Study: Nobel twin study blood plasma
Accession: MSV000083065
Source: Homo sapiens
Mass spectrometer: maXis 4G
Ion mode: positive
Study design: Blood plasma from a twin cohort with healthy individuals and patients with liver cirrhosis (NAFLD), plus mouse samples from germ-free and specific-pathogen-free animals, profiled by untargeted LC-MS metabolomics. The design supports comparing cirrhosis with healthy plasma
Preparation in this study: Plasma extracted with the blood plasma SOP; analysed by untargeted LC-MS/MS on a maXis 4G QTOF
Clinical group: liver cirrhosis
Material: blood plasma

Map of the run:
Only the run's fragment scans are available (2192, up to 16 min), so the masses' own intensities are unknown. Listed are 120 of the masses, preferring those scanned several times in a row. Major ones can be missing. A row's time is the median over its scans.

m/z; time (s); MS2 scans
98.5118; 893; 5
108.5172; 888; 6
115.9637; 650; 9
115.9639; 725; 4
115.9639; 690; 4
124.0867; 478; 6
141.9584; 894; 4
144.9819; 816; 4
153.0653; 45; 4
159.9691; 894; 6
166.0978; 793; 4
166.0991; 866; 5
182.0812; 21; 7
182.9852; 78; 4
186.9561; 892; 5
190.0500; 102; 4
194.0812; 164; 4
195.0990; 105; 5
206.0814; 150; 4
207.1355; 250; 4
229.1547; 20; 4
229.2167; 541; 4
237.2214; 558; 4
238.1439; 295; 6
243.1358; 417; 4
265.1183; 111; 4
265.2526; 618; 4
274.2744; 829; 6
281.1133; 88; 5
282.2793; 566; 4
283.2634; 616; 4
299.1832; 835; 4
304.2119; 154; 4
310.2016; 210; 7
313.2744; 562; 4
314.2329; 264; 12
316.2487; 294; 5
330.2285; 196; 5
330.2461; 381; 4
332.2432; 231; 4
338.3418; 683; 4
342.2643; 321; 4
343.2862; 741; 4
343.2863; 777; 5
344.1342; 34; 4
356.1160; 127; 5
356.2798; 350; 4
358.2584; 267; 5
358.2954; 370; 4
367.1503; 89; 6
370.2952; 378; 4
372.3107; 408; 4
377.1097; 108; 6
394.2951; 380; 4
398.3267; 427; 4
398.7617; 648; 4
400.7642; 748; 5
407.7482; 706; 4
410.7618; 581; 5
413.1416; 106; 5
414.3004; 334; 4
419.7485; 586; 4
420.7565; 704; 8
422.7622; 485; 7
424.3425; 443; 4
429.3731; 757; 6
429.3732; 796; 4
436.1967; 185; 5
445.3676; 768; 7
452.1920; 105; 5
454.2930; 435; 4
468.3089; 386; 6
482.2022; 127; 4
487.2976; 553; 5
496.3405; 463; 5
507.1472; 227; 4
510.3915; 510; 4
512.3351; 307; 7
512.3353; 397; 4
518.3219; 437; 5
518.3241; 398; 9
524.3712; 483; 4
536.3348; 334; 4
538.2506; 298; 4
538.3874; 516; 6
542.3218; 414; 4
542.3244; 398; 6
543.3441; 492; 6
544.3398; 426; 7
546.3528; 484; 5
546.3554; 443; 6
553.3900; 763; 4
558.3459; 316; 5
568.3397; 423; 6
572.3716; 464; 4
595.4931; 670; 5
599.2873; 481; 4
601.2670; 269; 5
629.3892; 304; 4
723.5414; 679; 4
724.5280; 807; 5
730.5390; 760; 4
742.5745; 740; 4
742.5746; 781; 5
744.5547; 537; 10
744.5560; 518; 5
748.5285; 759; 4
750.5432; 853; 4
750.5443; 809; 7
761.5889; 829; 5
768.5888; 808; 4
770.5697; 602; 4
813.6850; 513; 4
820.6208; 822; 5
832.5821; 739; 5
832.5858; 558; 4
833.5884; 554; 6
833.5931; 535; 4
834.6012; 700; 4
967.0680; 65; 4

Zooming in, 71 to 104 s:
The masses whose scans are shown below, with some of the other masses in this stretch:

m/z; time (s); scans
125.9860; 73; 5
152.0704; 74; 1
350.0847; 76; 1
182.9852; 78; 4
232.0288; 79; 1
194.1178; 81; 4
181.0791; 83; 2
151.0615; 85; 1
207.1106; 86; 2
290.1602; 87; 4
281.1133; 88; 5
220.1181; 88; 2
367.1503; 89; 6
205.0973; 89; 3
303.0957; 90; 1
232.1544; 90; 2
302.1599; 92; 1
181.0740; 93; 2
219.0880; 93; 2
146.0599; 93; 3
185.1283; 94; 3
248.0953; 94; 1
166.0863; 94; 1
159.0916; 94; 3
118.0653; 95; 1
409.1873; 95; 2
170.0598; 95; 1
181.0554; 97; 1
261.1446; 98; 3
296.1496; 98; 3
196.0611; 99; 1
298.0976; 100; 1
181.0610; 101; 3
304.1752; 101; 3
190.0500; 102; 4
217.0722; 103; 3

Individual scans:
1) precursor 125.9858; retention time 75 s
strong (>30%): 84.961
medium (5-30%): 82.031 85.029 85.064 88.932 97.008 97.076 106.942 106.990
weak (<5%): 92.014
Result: Ion formula probably CH4NO4S+. Possibly formed in the source. Much of the strong signal is not assigned to this ion.

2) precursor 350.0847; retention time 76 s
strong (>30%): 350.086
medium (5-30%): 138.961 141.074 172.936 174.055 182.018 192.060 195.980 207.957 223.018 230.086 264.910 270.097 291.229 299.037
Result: Tentatively Acetaminophen glucuronide, CC(=O)Nc1ccc(OC2OC(C(=O)O)C(O)C(O)C2O)cc1 or a related isomer (C14H17NO8, [M+Na]+).

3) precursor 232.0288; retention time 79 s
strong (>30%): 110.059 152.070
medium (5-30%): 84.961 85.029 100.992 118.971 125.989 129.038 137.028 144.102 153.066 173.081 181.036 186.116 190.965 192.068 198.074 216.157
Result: By mass alone: 85.029 C4H5O2+.

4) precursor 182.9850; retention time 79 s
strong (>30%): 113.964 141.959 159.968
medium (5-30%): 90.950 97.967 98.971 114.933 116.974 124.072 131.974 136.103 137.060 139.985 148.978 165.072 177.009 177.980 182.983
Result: Reads as inorganic or metal-containing ion.

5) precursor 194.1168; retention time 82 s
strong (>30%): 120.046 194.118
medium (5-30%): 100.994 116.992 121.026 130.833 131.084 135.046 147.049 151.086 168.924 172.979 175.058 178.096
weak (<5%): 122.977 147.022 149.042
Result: Ion formula C11H16NO2+; adduct and structure open. A better scan would help confirm this.

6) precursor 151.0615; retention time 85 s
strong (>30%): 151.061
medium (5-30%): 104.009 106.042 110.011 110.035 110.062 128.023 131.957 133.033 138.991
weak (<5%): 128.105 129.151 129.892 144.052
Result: Ion formula C6H7N4O+; adduct and structure open.

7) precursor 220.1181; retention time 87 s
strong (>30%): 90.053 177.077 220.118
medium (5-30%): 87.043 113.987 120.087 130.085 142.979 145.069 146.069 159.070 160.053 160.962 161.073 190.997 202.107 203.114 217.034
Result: Ion formula probably C9H18NO5+.

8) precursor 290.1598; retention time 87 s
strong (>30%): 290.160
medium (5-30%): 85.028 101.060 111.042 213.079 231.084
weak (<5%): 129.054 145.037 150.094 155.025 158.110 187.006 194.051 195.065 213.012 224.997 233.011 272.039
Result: Likely formula C13H23NO6 ([M+H]+, ion C13H24NO6+).

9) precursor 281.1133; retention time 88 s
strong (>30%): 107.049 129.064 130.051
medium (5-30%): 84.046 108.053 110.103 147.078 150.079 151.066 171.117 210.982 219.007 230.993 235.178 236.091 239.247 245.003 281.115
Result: Likely formula C13H16N2O5 ([M+H]+, ion C13H17N2O5+). Likely class: Carboxylic acids and derivatives.
Possible structures for C13H16N2O5 [M+H]+ (probability): 3-hydroxyphenylacetoylglutamine, NC(=O)CCC(NC(=O)Cc1cccc(O)c1)C(=O)O: 0.25; NC(=O)CCC(NC(=O)Cc1ccc(O)cc1)C(=O)O (in silico): 0.10; NC(=O)CCC(NC(=O)Cc1ccccc1O)C(=O)O (in silico): 0.03; other: 0.62
Assigned peaks: 107.049 C7H7O+; 130.051 C5H8NO3+; 150.079 C8H10N2O+•; 236.091 C12H14NO4+; 281.115 C13H17N2O5+ (precursor)

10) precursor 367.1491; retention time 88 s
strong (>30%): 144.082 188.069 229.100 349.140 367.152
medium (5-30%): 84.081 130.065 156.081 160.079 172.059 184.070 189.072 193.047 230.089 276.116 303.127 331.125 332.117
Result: Ion formula probably C17H23N2O7+. A better scan would help confirm this.

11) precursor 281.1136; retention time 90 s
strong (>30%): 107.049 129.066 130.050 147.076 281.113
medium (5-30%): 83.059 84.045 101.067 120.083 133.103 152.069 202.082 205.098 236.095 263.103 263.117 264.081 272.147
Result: Likely formula C13H16N2O5 ([M+H]+, ion C13H17N2O5+). Likely class: Carboxylic acids and derivatives.
Possible structures for C13H16N2O5 [M+H]+ (probability): NC(=O)CCC(NC(=O)Cc1ccc(O)cc1)C(=O)O (in silico): 0.21; 3-hydroxyphenylacetoylglutamine, NC(=O)CCC(NC(=O)Cc1cccc(O)c1)C(=O)O: 0.08; other: 0.71
Assigned peaks: 83.059 C4H7N2+; 84.045 C4H6NO+; 107.049 C7H7O+; 129.066 C5H9N2O2+; 130.050 C5H8NO3+; 147.076 C5H11N2O3+; 205.098 C11H13N2O2+; 263.103 C13H15N2O4+; 281.113 C13H17N2O5+ (precursor)

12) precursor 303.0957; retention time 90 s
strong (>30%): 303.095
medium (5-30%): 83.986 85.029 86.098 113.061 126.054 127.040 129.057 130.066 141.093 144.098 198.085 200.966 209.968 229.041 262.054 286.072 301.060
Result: Elutes with scan 9, and the two masses fit one molecule, C13H16N2O5, as [M+H]+ there and [M+Na]+ here. That would make the ion C13H16N2NaO5+.

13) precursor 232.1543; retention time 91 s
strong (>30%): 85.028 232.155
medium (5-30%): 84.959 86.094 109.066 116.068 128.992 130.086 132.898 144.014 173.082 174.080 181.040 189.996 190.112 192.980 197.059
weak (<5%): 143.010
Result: Ion formula C11H22NO4+; adduct and structure open.

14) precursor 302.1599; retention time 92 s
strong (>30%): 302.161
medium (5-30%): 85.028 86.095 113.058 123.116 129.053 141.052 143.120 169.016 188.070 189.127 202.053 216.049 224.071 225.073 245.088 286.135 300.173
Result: By mass alone: 123.116 C9H15+, 85.028 C4H5O2+.

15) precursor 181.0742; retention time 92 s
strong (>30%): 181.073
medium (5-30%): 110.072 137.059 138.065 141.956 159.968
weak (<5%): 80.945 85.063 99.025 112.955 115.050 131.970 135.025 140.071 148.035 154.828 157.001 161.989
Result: Reads as inorganic or metal-containing ion. A better scan would help confirm this.

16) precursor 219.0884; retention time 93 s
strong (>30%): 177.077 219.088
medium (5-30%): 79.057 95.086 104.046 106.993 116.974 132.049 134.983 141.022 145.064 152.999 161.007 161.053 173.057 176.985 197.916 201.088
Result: Losses from the precursor: C2H2O to 177.077. By mass alone: 95.086 C7H11+.

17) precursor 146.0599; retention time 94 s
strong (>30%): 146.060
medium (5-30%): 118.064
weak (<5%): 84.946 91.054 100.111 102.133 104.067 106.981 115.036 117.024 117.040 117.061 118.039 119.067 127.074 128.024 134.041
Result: Ion formula C9H8NO+; adduct and structure open.

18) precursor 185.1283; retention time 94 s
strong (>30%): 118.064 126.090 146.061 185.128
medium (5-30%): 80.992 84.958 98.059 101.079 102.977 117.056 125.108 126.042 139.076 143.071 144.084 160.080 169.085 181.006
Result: [M+H]+ of C9H16N2O2; best candidate, uncertain: N-[3-(2-oxopyrrolidin-1-yl)propyl]acetamide, CC(=O)NCCCN1CCCC1=O.

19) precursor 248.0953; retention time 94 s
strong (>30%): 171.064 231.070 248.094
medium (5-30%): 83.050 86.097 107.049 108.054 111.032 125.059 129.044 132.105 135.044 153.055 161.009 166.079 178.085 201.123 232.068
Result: Losses from the precursor: NH3 to 231.070. By mass alone: 129.044 C8H5N2+, 86.097 C5H12N+.

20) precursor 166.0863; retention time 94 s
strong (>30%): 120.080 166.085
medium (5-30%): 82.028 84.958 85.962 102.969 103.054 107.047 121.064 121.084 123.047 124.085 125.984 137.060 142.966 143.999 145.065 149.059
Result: Ion formula C9H12NO2+; adduct and structure open. A better scan would help confirm this.

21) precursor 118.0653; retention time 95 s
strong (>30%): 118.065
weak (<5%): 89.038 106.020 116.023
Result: Ion formula probably C8H8N+.

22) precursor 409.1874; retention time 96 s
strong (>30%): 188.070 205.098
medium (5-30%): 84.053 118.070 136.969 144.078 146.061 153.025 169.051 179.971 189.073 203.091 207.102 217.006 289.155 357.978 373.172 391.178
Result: Ion formula C22H25N4O4+; adduct and structure open.
Assigned peaks: 169.051 C9H5N4+; 188.070 C11H10NO2+; 205.098 C11H13N2O2+; 289.155 C16H21N2O3+; 391.178 C22H23N4O3+

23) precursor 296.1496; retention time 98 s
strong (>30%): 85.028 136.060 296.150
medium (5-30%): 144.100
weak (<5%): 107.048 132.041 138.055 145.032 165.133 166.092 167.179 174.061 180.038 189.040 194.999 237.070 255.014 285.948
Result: Tentative formulas, best first: C15H22NO5+ 0.58. Under C15H22NO5+: fragments: 138.055 C7H8NO2+, 136.060 C4H10NO4+, 107.048 C7H7O+, 85.028 C4H5O2+.

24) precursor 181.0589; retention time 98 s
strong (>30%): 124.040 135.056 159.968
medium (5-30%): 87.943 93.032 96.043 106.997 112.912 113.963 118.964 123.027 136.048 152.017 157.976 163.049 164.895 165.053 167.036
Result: Losses from the precursor: H2O to 163.049.

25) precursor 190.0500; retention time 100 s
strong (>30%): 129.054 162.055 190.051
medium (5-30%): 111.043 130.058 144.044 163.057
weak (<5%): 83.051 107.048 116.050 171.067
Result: Likely formula C10H7NO3 ([M+H]+, ion C10H8NO3+).
Assigned peaks: 116.050 C8H6N+; 144.044 C9H6NO+; 162.055 C9H8NO2+; 190.051 C10H8NO3+ (precursor)

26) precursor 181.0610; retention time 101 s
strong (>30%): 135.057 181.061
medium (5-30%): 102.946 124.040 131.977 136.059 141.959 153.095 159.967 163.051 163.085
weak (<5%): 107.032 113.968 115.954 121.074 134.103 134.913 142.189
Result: Likely formula C8H8N2O3 ([M+H]+, ion C8H9N2O3+).

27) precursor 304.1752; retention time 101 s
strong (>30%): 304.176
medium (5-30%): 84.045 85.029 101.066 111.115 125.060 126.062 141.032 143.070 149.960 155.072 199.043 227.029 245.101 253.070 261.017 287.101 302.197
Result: Ion formula probably C14H26NO6+.

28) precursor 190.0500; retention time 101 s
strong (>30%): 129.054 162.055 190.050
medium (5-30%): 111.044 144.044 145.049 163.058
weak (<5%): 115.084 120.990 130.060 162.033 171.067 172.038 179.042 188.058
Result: Likely formula C10H7NO3 ([M+H]+, ion C10H8NO3+).
Possible structures for C10H7NO3 [M+H]+ (probability): 8-hydroxy-2-quinolinecarboxylic acid, O=C(O)c1ccc2cccc(O)c2n1: 0.14; Kynurenic acid, O=C(O)c1cc(=O)c2ccccc2[nH]1: 0.04; other: 0.82
Assigned peaks: 144.044 C9H6NO+; 162.055 C9H8NO2+; 190.050 C10H8NO3+ (precursor)

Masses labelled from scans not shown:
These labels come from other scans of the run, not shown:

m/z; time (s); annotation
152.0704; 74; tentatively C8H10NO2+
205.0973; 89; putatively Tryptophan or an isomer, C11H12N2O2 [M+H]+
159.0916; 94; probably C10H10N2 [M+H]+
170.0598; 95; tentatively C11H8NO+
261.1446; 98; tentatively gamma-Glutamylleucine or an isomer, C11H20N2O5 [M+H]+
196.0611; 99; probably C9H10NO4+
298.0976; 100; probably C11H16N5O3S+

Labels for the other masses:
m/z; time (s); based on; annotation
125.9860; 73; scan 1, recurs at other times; tentatively CH4NO4S+ (the spectrum may be mixed) (perhaps background, or a peak's tail)
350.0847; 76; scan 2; tentatively Acetaminophen glucuronide or an isomer, C14H17NO8 [M+Na]+
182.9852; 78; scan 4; probably an inorganic or metal-containing ion
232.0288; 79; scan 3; unassigned
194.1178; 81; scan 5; probably C11H16NO2+
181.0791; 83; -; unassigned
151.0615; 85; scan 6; probably C6H7N4O+
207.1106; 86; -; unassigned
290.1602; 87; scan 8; probably C13H23NO6 [M+H]+
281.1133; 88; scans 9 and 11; probably C13H16N2O5 [M+H]+
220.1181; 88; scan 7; tentatively C9H18NO5+
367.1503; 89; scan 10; tentatively C17H23N2O7+
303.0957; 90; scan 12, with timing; probably [M+Na]+ of the molecule that gives 281.1133 (C13H16N2O5)
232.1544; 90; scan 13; probably C11H22NO4+
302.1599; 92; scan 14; unassigned
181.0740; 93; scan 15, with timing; probably [M+Na]+ of the molecule that gives 159.0916 (C10H10N2)
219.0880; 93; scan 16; unassigned
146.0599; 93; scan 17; probably C9H8NO+
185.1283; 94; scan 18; tentatively N-[3-(2-oxopyrrolidin-1-yl)propyl]acetamide, C9H16N2O2 [M+H]+
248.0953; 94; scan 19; unassigned
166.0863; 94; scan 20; probably C9H12NO2+
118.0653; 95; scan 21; tentatively C8H8N+
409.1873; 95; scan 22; C22H25N4O4+
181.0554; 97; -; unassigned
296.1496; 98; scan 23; unassigned
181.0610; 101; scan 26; probably C8H8N2O3 [M+H]+
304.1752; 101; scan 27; tentatively C14H26NO6+
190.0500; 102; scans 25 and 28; probably C10H7NO3 [M+H]+
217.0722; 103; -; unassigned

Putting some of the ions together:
- At 88 s, 2 masses probably come from one molecule, C13H16N2O5: 281.1133 [M+H]+ and 303.0957 [M+Na]+.
- At 94 s, 2 masses probably come from one molecule, C10H10N2: 159.0916 [M+H]+ and 181.0740 [M+Na]+.